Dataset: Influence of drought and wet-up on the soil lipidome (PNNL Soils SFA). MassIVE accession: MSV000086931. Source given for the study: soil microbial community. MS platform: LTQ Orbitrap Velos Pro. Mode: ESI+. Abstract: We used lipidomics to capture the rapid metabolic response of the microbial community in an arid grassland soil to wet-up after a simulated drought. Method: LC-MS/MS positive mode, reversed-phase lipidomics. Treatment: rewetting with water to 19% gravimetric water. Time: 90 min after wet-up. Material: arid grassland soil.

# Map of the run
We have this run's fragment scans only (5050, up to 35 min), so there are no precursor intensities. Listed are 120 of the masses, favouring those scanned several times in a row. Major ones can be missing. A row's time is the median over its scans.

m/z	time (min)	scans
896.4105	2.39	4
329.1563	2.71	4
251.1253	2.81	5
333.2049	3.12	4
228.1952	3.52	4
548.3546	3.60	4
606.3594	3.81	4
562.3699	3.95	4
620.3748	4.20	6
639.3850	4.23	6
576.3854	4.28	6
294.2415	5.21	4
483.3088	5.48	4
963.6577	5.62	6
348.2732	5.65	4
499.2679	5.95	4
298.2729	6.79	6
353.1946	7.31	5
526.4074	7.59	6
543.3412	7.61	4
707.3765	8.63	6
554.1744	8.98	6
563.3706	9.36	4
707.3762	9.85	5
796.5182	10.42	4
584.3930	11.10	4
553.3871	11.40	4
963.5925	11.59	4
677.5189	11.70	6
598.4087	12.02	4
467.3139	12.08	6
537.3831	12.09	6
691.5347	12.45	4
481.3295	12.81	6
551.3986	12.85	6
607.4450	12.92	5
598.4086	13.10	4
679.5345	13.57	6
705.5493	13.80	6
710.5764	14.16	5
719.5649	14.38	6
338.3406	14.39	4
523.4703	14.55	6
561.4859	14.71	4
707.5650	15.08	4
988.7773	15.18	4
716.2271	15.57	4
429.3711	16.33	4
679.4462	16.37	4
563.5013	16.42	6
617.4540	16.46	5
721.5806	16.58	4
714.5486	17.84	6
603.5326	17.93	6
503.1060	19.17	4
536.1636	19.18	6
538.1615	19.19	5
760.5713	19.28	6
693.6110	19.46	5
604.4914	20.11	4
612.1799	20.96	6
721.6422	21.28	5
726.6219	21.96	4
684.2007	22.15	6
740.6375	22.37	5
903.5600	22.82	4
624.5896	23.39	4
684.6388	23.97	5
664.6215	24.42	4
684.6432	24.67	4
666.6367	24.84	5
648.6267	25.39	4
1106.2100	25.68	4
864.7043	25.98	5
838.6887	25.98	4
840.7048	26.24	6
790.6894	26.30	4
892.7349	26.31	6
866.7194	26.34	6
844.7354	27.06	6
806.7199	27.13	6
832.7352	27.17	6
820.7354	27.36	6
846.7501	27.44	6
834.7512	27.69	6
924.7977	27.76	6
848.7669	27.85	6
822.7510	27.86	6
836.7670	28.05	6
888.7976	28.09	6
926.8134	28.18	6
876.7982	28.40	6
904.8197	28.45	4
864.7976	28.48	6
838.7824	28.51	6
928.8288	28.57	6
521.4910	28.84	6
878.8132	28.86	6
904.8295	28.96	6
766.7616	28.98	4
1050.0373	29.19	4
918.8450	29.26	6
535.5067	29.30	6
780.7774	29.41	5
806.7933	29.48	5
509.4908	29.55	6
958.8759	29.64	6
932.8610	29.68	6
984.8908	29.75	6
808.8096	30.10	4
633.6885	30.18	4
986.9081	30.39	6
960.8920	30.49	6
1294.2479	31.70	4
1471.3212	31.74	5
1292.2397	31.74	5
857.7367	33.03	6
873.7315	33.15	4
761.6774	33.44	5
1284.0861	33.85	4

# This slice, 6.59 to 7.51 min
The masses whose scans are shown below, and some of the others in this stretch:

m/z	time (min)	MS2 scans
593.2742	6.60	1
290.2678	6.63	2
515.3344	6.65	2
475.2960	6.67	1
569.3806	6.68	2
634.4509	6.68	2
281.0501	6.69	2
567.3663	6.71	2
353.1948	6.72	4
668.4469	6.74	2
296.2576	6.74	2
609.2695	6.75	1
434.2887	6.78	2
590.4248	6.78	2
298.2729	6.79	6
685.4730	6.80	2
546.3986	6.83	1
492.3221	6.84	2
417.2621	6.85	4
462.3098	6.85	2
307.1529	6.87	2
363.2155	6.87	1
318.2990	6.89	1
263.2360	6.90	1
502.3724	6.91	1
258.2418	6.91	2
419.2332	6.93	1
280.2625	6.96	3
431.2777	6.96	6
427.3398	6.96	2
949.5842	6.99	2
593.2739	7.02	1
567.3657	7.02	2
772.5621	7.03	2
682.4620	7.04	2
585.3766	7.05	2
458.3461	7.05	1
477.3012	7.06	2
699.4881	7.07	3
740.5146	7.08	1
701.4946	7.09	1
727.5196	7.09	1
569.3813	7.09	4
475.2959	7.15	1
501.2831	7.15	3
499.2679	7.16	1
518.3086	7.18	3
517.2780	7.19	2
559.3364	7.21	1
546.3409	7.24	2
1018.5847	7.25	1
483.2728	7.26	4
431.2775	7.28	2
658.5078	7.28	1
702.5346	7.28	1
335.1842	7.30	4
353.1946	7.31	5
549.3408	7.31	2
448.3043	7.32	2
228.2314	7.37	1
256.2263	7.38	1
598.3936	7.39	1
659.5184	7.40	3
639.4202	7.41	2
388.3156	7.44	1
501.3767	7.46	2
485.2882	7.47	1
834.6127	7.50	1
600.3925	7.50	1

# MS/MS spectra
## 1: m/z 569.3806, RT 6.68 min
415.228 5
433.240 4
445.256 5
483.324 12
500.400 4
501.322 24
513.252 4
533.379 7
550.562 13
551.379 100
Composition C35H53O6+; not identified further. A better scan would help confirm this. Some main peaks are unassigned, so the spectrum may be mixed.

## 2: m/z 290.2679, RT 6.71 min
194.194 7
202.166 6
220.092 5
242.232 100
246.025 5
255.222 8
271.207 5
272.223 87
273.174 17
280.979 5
Tentative composition C16H36NO3+. A better scan would help confirm this. Some main peaks are unassigned, so the spectrum may be mixed.

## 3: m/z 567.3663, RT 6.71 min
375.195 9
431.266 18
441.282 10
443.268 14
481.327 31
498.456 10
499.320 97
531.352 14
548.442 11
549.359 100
Composition C35H51O6+; not identified further. A better scan would help confirm this.

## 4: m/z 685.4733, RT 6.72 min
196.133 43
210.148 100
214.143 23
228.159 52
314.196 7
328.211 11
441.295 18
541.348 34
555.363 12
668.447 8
Ion C35H65N4O9+, likely [M+NH4]+ of C35H61N3O9; structure open. Estimated probability 0.98.
Peak formulas, by exact mass:
668.447 C35H62N3O9+
555.363 C29H51N2O8+
541.348 C28H49N2O8+
441.295 C23H41N2O6+
328.211 C17H30NO5+
314.196 C16H28NO5+
228.159 C12H22NO3+
214.143 C11H20NO3+
210.148 C12H20NO2+
196.133 C11H18NO2+
Possible structures for C35H61N3O9 [M+NH4]+ (probability):
Enniatin A1, CCC(C)C1C(=O)OC(C(C)C)C(=O)N(C)C(C(C)CC)C(=O)OC(C(C)C)C(=O)N(C)C(C(C)C)C(=O)OC(C(C)C)C(=O)N1C: 10%
CCC(C)C1C(=O)OC(C(C)C)C(=O)N(C)C(CC(C)C)C(=O)OC(C(C)C)C(=O)N(C)C(C(C)C)C(=O)OC(C(C)C)C(=O)N1C: 3%
none of these: 87%

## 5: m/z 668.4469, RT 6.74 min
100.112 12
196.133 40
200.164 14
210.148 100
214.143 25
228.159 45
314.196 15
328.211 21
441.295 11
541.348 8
Comes out with scan 4, and together they fit one molecule, C35H61N3O9, as [M+NH4]+ there and [M+H]+ here. [M+H]+ of C35H61N3O9; a weak lead is CCC(C)C1C(=O)OC(C(C)C)C(=O)N(C)C(CC(C)C)C(=O)OC(C(C)C)C(=O)N(C)C(C(C)C)C(=O)OC(C(C)C)C(=O)N1C or something close to it. Estimated probability 0.52.
Peak formulas, by exact mass:
541.348 C28H49N2O8+
441.295 C23H41N2O6+
328.211 C17H30NO5+
314.196 C16H28NO5+
228.159 C12H22NO3+
214.143 C11H20NO3+
210.148 C12H20NO2+
200.164 C11H22NO2+
196.133 C11H18NO2+
100.112 C6H14N+

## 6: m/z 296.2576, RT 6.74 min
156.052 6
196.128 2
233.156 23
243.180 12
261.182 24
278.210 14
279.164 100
Composition C18H34NO2+; not identified further. A better scan would help confirm this. Some main peaks are unassigned, so the spectrum may be mixed.

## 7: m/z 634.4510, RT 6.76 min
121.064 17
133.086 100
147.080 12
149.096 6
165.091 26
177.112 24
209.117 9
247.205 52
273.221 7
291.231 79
[M+NH4]+ of C33H60O10; best candidate, uncertain: Nonoxynol-9, CCCCCCCCCc1ccc(OCCOCCOCCOCCOCCOCCOCCOCCOCCO)cc1. Estimated probability 0.52. Class: Phenol ethers.
Peak formulas, by exact mass:
291.231 C19H31O2+
273.221 C19H29O+
247.205 C17H27O+
209.117 C12H17O3+
177.112 C8H17O4+
165.091 C10H13O2+
149.096 C10H13O+
147.080 C10H11O+
133.086 C6H13O3+
121.064 C8H9O+
Possible structures for C33H60O10 [M+NH4]+ (probability):
Nonoxynol-9, CCCCCCCCCc1ccc(OCCOCCOCCOCCOCCOCCOCCOCCOCCO)cc1: 52%
CCC(C)CCC(CC)c1ccc(OCCOCCOCCOCCOCCOCCOCCOCCOCCO)cc1: 7%
CCC(C)CC(C)(CC)c1ccc(OCCOCCOCCOCCOCCOCCOCCOCCOCCO)cc1: 6%
CCCCCCC(C)(C)c1ccc(OCCOCCOCCOCCOCCOCCOCCOCCOCCO)cc1: 5%
none of these: 30%

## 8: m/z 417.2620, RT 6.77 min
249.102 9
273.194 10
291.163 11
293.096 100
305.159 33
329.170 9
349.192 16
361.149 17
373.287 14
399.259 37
Tentative composition C25H37O5+. A better scan would help confirm this. Some main peaks are unassigned, so the spectrum may be mixed.

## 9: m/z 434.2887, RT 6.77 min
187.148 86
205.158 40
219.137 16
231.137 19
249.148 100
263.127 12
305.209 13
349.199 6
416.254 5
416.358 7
Tentative composition C25H40NO5+. Estimated probability 0.72.
Peak formulas, by exact mass:
349.199 C20H29O5+
305.209 C19H29O3+
263.127 C15H19O4+
249.148 C15H21O3+
231.137 C15H19O2+
219.137 C14H19O2+
205.158 C14H21O+
187.148 C14H19+

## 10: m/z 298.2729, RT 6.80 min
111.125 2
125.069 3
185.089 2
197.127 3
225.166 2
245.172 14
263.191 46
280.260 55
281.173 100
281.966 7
Tentative composition C18H36NO2+. Some main peaks are unassigned, so the spectrum may be mixed.

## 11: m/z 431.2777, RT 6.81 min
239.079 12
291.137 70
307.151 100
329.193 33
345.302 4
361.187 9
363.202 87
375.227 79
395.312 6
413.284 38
Composition C26H39O5+; not identified further. A better scan would help confirm this. Some main peaks are unassigned, so the spectrum may be mixed.

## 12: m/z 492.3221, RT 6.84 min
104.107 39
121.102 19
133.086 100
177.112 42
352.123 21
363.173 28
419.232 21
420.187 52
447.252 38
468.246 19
Low-mass fragments fit 133.086 C6H13O3+, 104.107 C5H14NO+.

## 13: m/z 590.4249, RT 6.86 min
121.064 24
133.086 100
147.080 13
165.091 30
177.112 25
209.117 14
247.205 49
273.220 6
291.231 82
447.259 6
[M+NH4]+ of C31H56O9; a weak lead is CCCCCCCCCc1ccc(OCCOCCOCCOCCOCCOCCOCCOCCO)cc1 or something close to it. Estimated probability 0.52.
Peak formulas, by exact mass:
447.259 C22H39O9+
291.231 C19H31O2+
273.220 C19H29O+
247.205 C17H27O+
209.117 C12H17O3+
165.091 C10H13O2+
147.080 C10H11O+
121.064 C8H9O+
Possible structures for C31H56O9 [M+NH4]+ (probability):
CCCCCCCCCc1ccc(OCCOCCOCCOCCOCCOCCOCCOCCO)cc1: 32%
CCCCCCC(C)(C)c1ccc(OCCOCCOCCOCCOCCOCCOCCOCCO)cc1: 6%
CCC(C)CCC(CC)c1ccc(OCCOCCOCCOCCOCCOCCOCCOCCO)cc1: 4%
CCCCC(CCCC)c1ccc(OCCOCCOCCOCCOCCOCCOCCOCCO)cc1: 4%
CCCCCC(C)(CC)c1ccc(OCCOCCOCCOCCOCCOCCOCCOCCO)cc1: 3%
none of these: 51%

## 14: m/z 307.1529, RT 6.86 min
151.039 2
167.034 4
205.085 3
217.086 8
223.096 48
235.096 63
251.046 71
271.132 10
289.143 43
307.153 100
Ion C17H23O5+, likely [M+H]+ of C17H22O5; structure open. Estimated probability 0.85.
Peak formulas, by exact mass:
307.153 C17H23O5+ precursor
289.143 C17H21O4+
271.132 C17H19O3+
235.096 C13H15O4+
223.096 C12H15O4+
217.086 C13H13O3+
167.034 C8H7O4+

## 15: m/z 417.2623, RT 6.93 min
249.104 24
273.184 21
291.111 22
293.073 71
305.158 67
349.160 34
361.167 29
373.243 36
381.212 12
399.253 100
Tentative composition C25H37O5+. Some main peaks are unassigned, so the spectrum may be mixed.

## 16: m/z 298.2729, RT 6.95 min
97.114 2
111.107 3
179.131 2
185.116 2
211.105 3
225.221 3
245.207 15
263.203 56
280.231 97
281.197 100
Tentative composition C18H36NO2+. Some main peaks are unassigned, so the spectrum may be mixed.

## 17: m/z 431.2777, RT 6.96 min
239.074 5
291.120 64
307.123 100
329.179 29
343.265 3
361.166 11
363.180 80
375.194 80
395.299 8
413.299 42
Composition C26H39O5+; not identified further. A better scan would help confirm this. Some main peaks are unassigned, so the spectrum may be mixed.

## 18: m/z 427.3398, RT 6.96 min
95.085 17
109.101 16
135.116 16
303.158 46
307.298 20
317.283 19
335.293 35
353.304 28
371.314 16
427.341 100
Tentative composition C25H47O5+. Estimated probability 0.80.
Peak formulas, by exact mass:
427.341 C25H47O5+ precursor
371.314 C22H43O4+
353.304 C22H41O3+
335.293 C22H39O2+
317.283 C22H37O+
307.298 C21H39O+
135.116 C10H15+
109.101 C8H13+
95.085 C7H11+

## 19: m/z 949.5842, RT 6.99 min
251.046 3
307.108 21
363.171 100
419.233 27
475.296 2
Tentative composition C56H87O8P2+. Estimated probability 0.76.
Peak formulas, by exact mass:
363.171 C20H28O4P+
307.108 C16H20O4P+

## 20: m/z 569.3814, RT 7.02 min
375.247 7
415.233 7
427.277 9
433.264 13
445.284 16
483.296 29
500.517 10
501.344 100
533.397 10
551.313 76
Composition C35H53O6+; not identified further. A better scan would help confirm this. Some main peaks are unassigned, so the spectrum may be mixed.

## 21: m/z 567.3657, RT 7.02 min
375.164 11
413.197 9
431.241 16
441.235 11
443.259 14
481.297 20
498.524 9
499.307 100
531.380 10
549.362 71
Composition C35H51O6+; not identified further. A better scan would help confirm this.

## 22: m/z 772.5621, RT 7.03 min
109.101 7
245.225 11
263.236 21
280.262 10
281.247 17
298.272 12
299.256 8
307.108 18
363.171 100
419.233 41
Low-mass fragments fit 109.101 C8H13+.

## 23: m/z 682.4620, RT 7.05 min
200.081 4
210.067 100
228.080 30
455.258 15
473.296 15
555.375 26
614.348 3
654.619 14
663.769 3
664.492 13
[M+H]+ of C36H63N3O9; a weak lead is Enniatin A, CCC(C)C1C(=O)OC(C(C)C)C(=O)N(C)C(C(C)CC)C(=O)OC(C(C)C)C(=O)N(C)C(C(C)CC)C(=O)OC(C(C)C)C(=O)N1C or something close to it. A better scan would help confirm this. Estimated probability 0.70.
Peak formulas, by exact mass:
473.296 C24H43NO8+•
228.080 C17H10N+
210.067 C14H10O2+•

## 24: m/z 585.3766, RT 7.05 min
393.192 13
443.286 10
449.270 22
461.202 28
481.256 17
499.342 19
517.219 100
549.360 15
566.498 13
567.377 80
Composition C35H53O7+; not identified further. A better scan would help confirm this. Some main peaks are unassigned, so the spectrum may be mixed.

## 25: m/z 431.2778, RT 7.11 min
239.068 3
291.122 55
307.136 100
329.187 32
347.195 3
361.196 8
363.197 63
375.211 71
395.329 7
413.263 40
Composition C26H39O5+; not identified further. A better scan would help confirm this. Some main peaks are unassigned, so the spectrum may be mixed.

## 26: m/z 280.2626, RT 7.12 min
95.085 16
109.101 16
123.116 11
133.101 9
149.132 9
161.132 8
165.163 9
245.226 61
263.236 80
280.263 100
Composition C18H34NO+; not identified further. Estimated probability 1.00.
Peak formulas, by exact mass:
280.263 C18H34NO+ precursor
263.236 C18H31O+
245.226 C18H29+
165.163 C12H21+
149.132 C11H17+
133.101 C10H13+
123.116 C9H15+
109.101 C8H13+
95.085 C7H11+

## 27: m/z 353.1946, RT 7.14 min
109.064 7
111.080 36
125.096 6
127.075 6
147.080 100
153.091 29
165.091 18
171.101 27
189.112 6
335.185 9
Composition C19H29O6+; not identified further. Estimated probability 0.97.
Peak formulas, by exact mass:
335.185 C19H27O5+
189.112 C9H17O4+
171.101 C9H15O3+
165.091 C10H13O2+
153.091 C9H13O2+
147.080 C10H11O+
127.075 C7H11O2+
125.096 C8H13O+
111.080 C7H11O+
109.064 C7H9O+

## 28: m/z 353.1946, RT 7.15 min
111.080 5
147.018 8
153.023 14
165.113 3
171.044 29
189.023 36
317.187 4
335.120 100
Composition C19H29O6+; not identified further. A better scan would help confirm this. Some main peaks are unassigned, so the spectrum may be mixed.

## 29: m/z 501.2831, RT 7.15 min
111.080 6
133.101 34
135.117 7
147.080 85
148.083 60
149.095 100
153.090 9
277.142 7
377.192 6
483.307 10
Ion C29H41O7+, likely [M+H]+ of C29H40O7; structure open. Estimated probability 0.74.
Peak formulas, by exact mass:
277.142 C16H21O4+
153.090 C9H13O2+
149.095 C10H13O+
147.080 C10H11O+
135.117 C10H15+
133.101 C10H13+
111.080 C7H11O+

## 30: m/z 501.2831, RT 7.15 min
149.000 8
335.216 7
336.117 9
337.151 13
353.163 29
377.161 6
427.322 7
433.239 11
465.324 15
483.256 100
Tentative composition C29H41O7+. A better scan would help confirm this. Some main peaks are unassigned, so the spectrum may be mixed.

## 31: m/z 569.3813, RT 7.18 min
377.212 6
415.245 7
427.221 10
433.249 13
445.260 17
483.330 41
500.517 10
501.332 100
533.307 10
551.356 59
Composition C35H53O6+; not identified further. A better scan would help confirm this.

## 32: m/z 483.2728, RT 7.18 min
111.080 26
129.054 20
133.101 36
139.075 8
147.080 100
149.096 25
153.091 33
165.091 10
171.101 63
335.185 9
Tentative composition C29H39O6+. Estimated probability 0.56.
Peak formulas, by exact mass:
335.185 C19H27O5+
171.101 C9H15O3+
165.091 C10H13O2+
153.091 C9H13O2+
149.096 C10H13O+
147.080 C10H11O+
139.075 C8H11O2+
133.101 C10H13+
129.054 C6H9O3+
111.080 C7H11O+
Possible structures for C29H38O6 [M+H]+ (probability):
C=CCC1OC(c2ccc(CCC)cc2)OC2C(C(O)CO)OC(c3ccc(CCC)cc3)OC12: 11%
none of these: 89%

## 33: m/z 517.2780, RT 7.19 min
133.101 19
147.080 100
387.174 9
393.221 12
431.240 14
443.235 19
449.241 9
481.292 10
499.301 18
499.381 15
Low-mass fragments fit 133.101 C10H13+.

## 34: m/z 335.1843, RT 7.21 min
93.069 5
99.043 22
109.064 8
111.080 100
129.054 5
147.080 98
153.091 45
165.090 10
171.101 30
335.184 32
Tentative composition C19H27O5+. Estimated probability 0.52.
Peak formulas, by exact mass:
335.184 C19H27O5+ precursor
171.101 C9H15O3+
165.090 C10H13O2+
153.091 C9H13O2+
147.080 C10H11O+
129.054 C6H9O3+
111.080 C7H11O+
109.064 C7H9O+
99.043 C5H7O2+
93.069 C7H9+

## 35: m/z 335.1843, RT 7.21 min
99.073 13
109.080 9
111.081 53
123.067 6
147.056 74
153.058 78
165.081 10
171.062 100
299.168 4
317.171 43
Composition C19H27O5+; not identified further. Another ion of the same compound would help confirm this. Some main peaks are unassigned, so the spectrum may be mixed.

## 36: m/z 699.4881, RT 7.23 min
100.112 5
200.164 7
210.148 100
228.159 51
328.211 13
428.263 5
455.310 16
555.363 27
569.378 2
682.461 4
Elutes with scan 23, and together they fit one molecule, C36H63N3O9, as [M+H]+ there and [M+NH4]+ here. Neutral formula C36H63N3O9 ([M+NH4]+); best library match Enniatin A, SMILES CCC(C)C1C(=O)OC(C(C)C)C(=O)N(C)C(C(C)CC)C(=O)OC(C(C)C)C(=O)N(C)C(C(C)CC)C(=O)OC(C(C)C)C(=O)N1C. No standard was run, so an isomer is possible.
Peak formulas, by exact mass:
682.461 C36H64N3O9+
555.363 C29H51N2O8+
455.310 C24H43N2O6+
428.263 C22H38NO7+
328.211 C17H30NO5+
228.159 C12H22NO3+
210.148 C12H20NO2+
200.164 C11H22NO2+
100.112 C6H14N+

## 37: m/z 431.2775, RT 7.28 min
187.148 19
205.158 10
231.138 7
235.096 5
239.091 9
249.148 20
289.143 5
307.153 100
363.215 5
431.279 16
Ion C26H39O5+, likely [M+H]+ of C26H38O5; structure open. Estimated probability 0.99.
Peak formulas, by exact mass:
431.279 C26H39O5+ precursor
363.215 C21H31O5+
307.153 C17H23O5+
289.143 C17H21O4+
249.148 C15H21O3+
239.091 C12H15O5+
235.096 C13H15O4+
231.138 C15H19O2+
205.158 C14H21O+
187.148 C14H19+
Possible structures for C26H38O5 [M+H]+ (probability):
Lupulone C, CC(C)=CCC1(CC=C(C)C)C(=O)C(C(=O)CC(C)C)=C2OC(C(C)(C)O)CC2=C1O: 23%
CC(C)=CCC1(O)C(=O)C(C(=O)CC(C)C)=C(O)C(CC=C(C)C)(CC=C(C)C)C1=O: 6%
CC(C)=CCC1(CC=C(C)C)C(=O)C(C(=O)CC(C)C)=C(O)C(C(=O)CC(C)C)=C1O: 4%
CCC(C)C(=O)C1=C2OC(C(C)(C)O)CC2=C(O)C(CC=C(C)C)(CC=C(C)C)C1=O: 4%
none of these: 63%

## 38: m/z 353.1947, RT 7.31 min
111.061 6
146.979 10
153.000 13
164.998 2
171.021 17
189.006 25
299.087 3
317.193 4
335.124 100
Composition C19H29O6+; not identified further. A better scan would help confirm this. Some main peaks are unassigned, so the spectrum may be mixed.

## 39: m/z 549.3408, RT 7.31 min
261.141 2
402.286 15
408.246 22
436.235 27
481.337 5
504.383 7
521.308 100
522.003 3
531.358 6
Composition C32H45N4O4+; not identified further. A better scan would help confirm this.

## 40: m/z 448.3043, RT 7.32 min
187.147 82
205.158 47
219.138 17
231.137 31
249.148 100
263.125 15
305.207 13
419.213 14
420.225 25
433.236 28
Tentative composition C26H42NO5+. Estimated probability 0.66.
Peak formulas, by exact mass:
249.148 C15H21O3+
231.137 C15H19O2+
219.138 C14H19O2+
205.158 C14H21O+
187.147 C14H19+

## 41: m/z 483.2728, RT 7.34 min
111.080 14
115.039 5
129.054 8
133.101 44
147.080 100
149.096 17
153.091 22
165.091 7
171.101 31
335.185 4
Tentative composition C29H39O6+. Estimated probability 0.56.
Peak formulas, by exact mass:
335.185 C19H27O5+
171.101 C9H15O3+
165.091 C10H13O2+
153.091 C9H13O2+
149.096 C10H13O+
147.080 C10H11O+
133.101 C10H13+
129.054 C6H9O3+
115.039 C5H7O3+
111.080 C7H11O+
Possible structures for C29H38O6 [M+H]+ (probability):
C=CCC1OC(c2ccc(CCC)cc2)OC2C(C(O)CO)OC(c3ccc(CCC)cc3)OC12: 11%
none of these: 89%

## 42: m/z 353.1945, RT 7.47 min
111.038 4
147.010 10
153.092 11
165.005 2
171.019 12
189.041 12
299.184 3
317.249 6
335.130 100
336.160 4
Composition C19H29O6+; not identified further. A better scan would help confirm this. Some main peaks are unassigned, so the spectrum may be mixed.

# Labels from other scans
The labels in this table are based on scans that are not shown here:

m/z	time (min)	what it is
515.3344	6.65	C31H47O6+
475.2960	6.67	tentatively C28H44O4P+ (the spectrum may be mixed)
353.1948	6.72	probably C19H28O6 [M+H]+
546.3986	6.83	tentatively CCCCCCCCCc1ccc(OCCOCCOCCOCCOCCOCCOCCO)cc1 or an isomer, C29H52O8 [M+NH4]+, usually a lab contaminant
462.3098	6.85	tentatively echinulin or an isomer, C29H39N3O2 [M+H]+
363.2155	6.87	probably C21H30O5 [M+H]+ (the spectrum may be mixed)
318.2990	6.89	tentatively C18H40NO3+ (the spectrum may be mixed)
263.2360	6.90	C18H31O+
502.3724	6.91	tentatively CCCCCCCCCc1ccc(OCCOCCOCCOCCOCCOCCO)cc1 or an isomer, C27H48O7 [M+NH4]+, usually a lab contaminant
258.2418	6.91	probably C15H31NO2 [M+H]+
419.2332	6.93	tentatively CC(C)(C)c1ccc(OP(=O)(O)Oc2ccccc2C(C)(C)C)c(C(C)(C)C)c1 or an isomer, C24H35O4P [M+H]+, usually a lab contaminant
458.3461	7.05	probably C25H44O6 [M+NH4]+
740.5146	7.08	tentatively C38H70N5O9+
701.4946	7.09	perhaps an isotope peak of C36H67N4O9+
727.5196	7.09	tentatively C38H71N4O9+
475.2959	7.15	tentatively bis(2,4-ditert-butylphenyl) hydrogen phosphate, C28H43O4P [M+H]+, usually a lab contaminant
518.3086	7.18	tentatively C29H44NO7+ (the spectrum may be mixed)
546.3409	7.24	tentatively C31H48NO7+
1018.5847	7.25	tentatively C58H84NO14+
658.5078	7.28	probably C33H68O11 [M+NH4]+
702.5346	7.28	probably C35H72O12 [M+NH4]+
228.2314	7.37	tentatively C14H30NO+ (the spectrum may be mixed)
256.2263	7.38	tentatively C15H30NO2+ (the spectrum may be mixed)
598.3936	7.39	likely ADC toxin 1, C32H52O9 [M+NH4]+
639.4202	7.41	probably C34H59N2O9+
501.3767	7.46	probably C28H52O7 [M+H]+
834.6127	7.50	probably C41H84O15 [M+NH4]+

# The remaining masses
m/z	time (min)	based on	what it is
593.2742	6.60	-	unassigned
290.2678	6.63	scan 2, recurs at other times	tentatively C16H36NO3+ (the spectrum may be mixed) (perhaps background, or a peak's tail)
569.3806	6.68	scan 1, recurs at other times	probably C35H53O6+ (the spectrum may be mixed) (perhaps background, or a peak's tail)
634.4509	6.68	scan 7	tentatively Nonoxynol-9, C33H60O10 [M+NH4]+, usually a lab contaminant
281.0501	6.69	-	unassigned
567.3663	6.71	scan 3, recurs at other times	probably C35H51O6+ (perhaps background, or a peak's tail)
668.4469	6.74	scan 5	tentatively CCC(C)C1C(=O)OC(C(C)C)C(=O)N(C)C(CC(C)C)C(=O)OC(C(C)C)C(=O)N(C)C(C(C)C)C(=O)OC(C(C)C)C(=O)N1C or an isomer, C35H61N3O9 [M+H]+
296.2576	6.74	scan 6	probably C18H34NO2+ (the spectrum may be mixed)
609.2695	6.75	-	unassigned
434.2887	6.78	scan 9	tentatively C25H40NO5+
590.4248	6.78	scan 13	tentatively CCCCCCCCCc1ccc(OCCOCCOCCOCCOCCOCCOCCOCCO)cc1 or an isomer, C31H56O9 [M+NH4]+, usually a lab contaminant
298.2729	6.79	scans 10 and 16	tentatively C18H36NO2+ (the spectrum may be mixed)
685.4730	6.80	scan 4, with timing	probably [M+NH4]+ of the molecule that gives 668.4469 (C35H61N3O9)
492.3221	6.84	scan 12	unassigned
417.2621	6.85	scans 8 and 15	tentatively C25H37O5+ (the spectrum may be mixed)
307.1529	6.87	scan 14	probably C17H22O5 [M+H]+
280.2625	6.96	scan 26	C18H34NO+
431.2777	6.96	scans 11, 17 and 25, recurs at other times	probably C26H39O5+ (the spectrum may be mixed) (perhaps background, or a peak's tail)
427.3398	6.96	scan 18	tentatively C25H47O5+
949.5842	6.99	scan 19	tentatively C56H87O8P2+
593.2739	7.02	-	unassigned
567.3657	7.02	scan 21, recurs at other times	probably C35H51O6+ (perhaps background, or a peak's tail)
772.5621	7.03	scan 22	unassigned
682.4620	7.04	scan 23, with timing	probably [M+H]+ of the molecule that gives 699.4881 (putatively Enniatin A or an isomer)
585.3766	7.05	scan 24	probably C35H53O7+ (the spectrum may be mixed)
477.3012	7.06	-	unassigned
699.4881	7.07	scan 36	putatively Enniatin A or an isomer, C36H63N3O9 [M+NH4]+
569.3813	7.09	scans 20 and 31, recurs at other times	probably C35H53O6+ (the spectrum may be mixed) (perhaps background, or a peak's tail)
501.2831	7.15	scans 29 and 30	probably C29H40O7 [M+H]+
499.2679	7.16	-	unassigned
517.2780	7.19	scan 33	unassigned
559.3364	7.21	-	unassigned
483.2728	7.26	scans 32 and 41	tentatively C29H39O6+
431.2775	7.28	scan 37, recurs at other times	probably C26H38O5 [M+H]+ (perhaps background, or a peak's tail)
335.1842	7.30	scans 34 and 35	tentatively C19H27O5+
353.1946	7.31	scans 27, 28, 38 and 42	C19H29O6+
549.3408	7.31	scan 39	probably C32H45N4O4+
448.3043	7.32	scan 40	tentatively C26H42NO5+
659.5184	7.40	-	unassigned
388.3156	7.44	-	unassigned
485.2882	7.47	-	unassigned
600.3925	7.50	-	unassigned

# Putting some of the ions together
- At 6.74 min, 2 masses probably come from one molecule, tentatively CCC(C)C1C(=O)OC(C(C)C)C(=O)N(C)C(CC(C)C)C(=O)OC(C(C)C)C(=O)N(C)C(C(C)C)C(=O)OC(C(C)C)C(=O)N1C or an isomer (C35H61N3O9): 668.4469 [M+H]+ and 685.4730 [M+NH4]+.
- At 7.07 min, 2 masses probably come from one molecule, putatively Enniatin A or an isomer (C36H63N3O9): 699.4881 [M+NH4]+ and 682.4620 [M+H]+.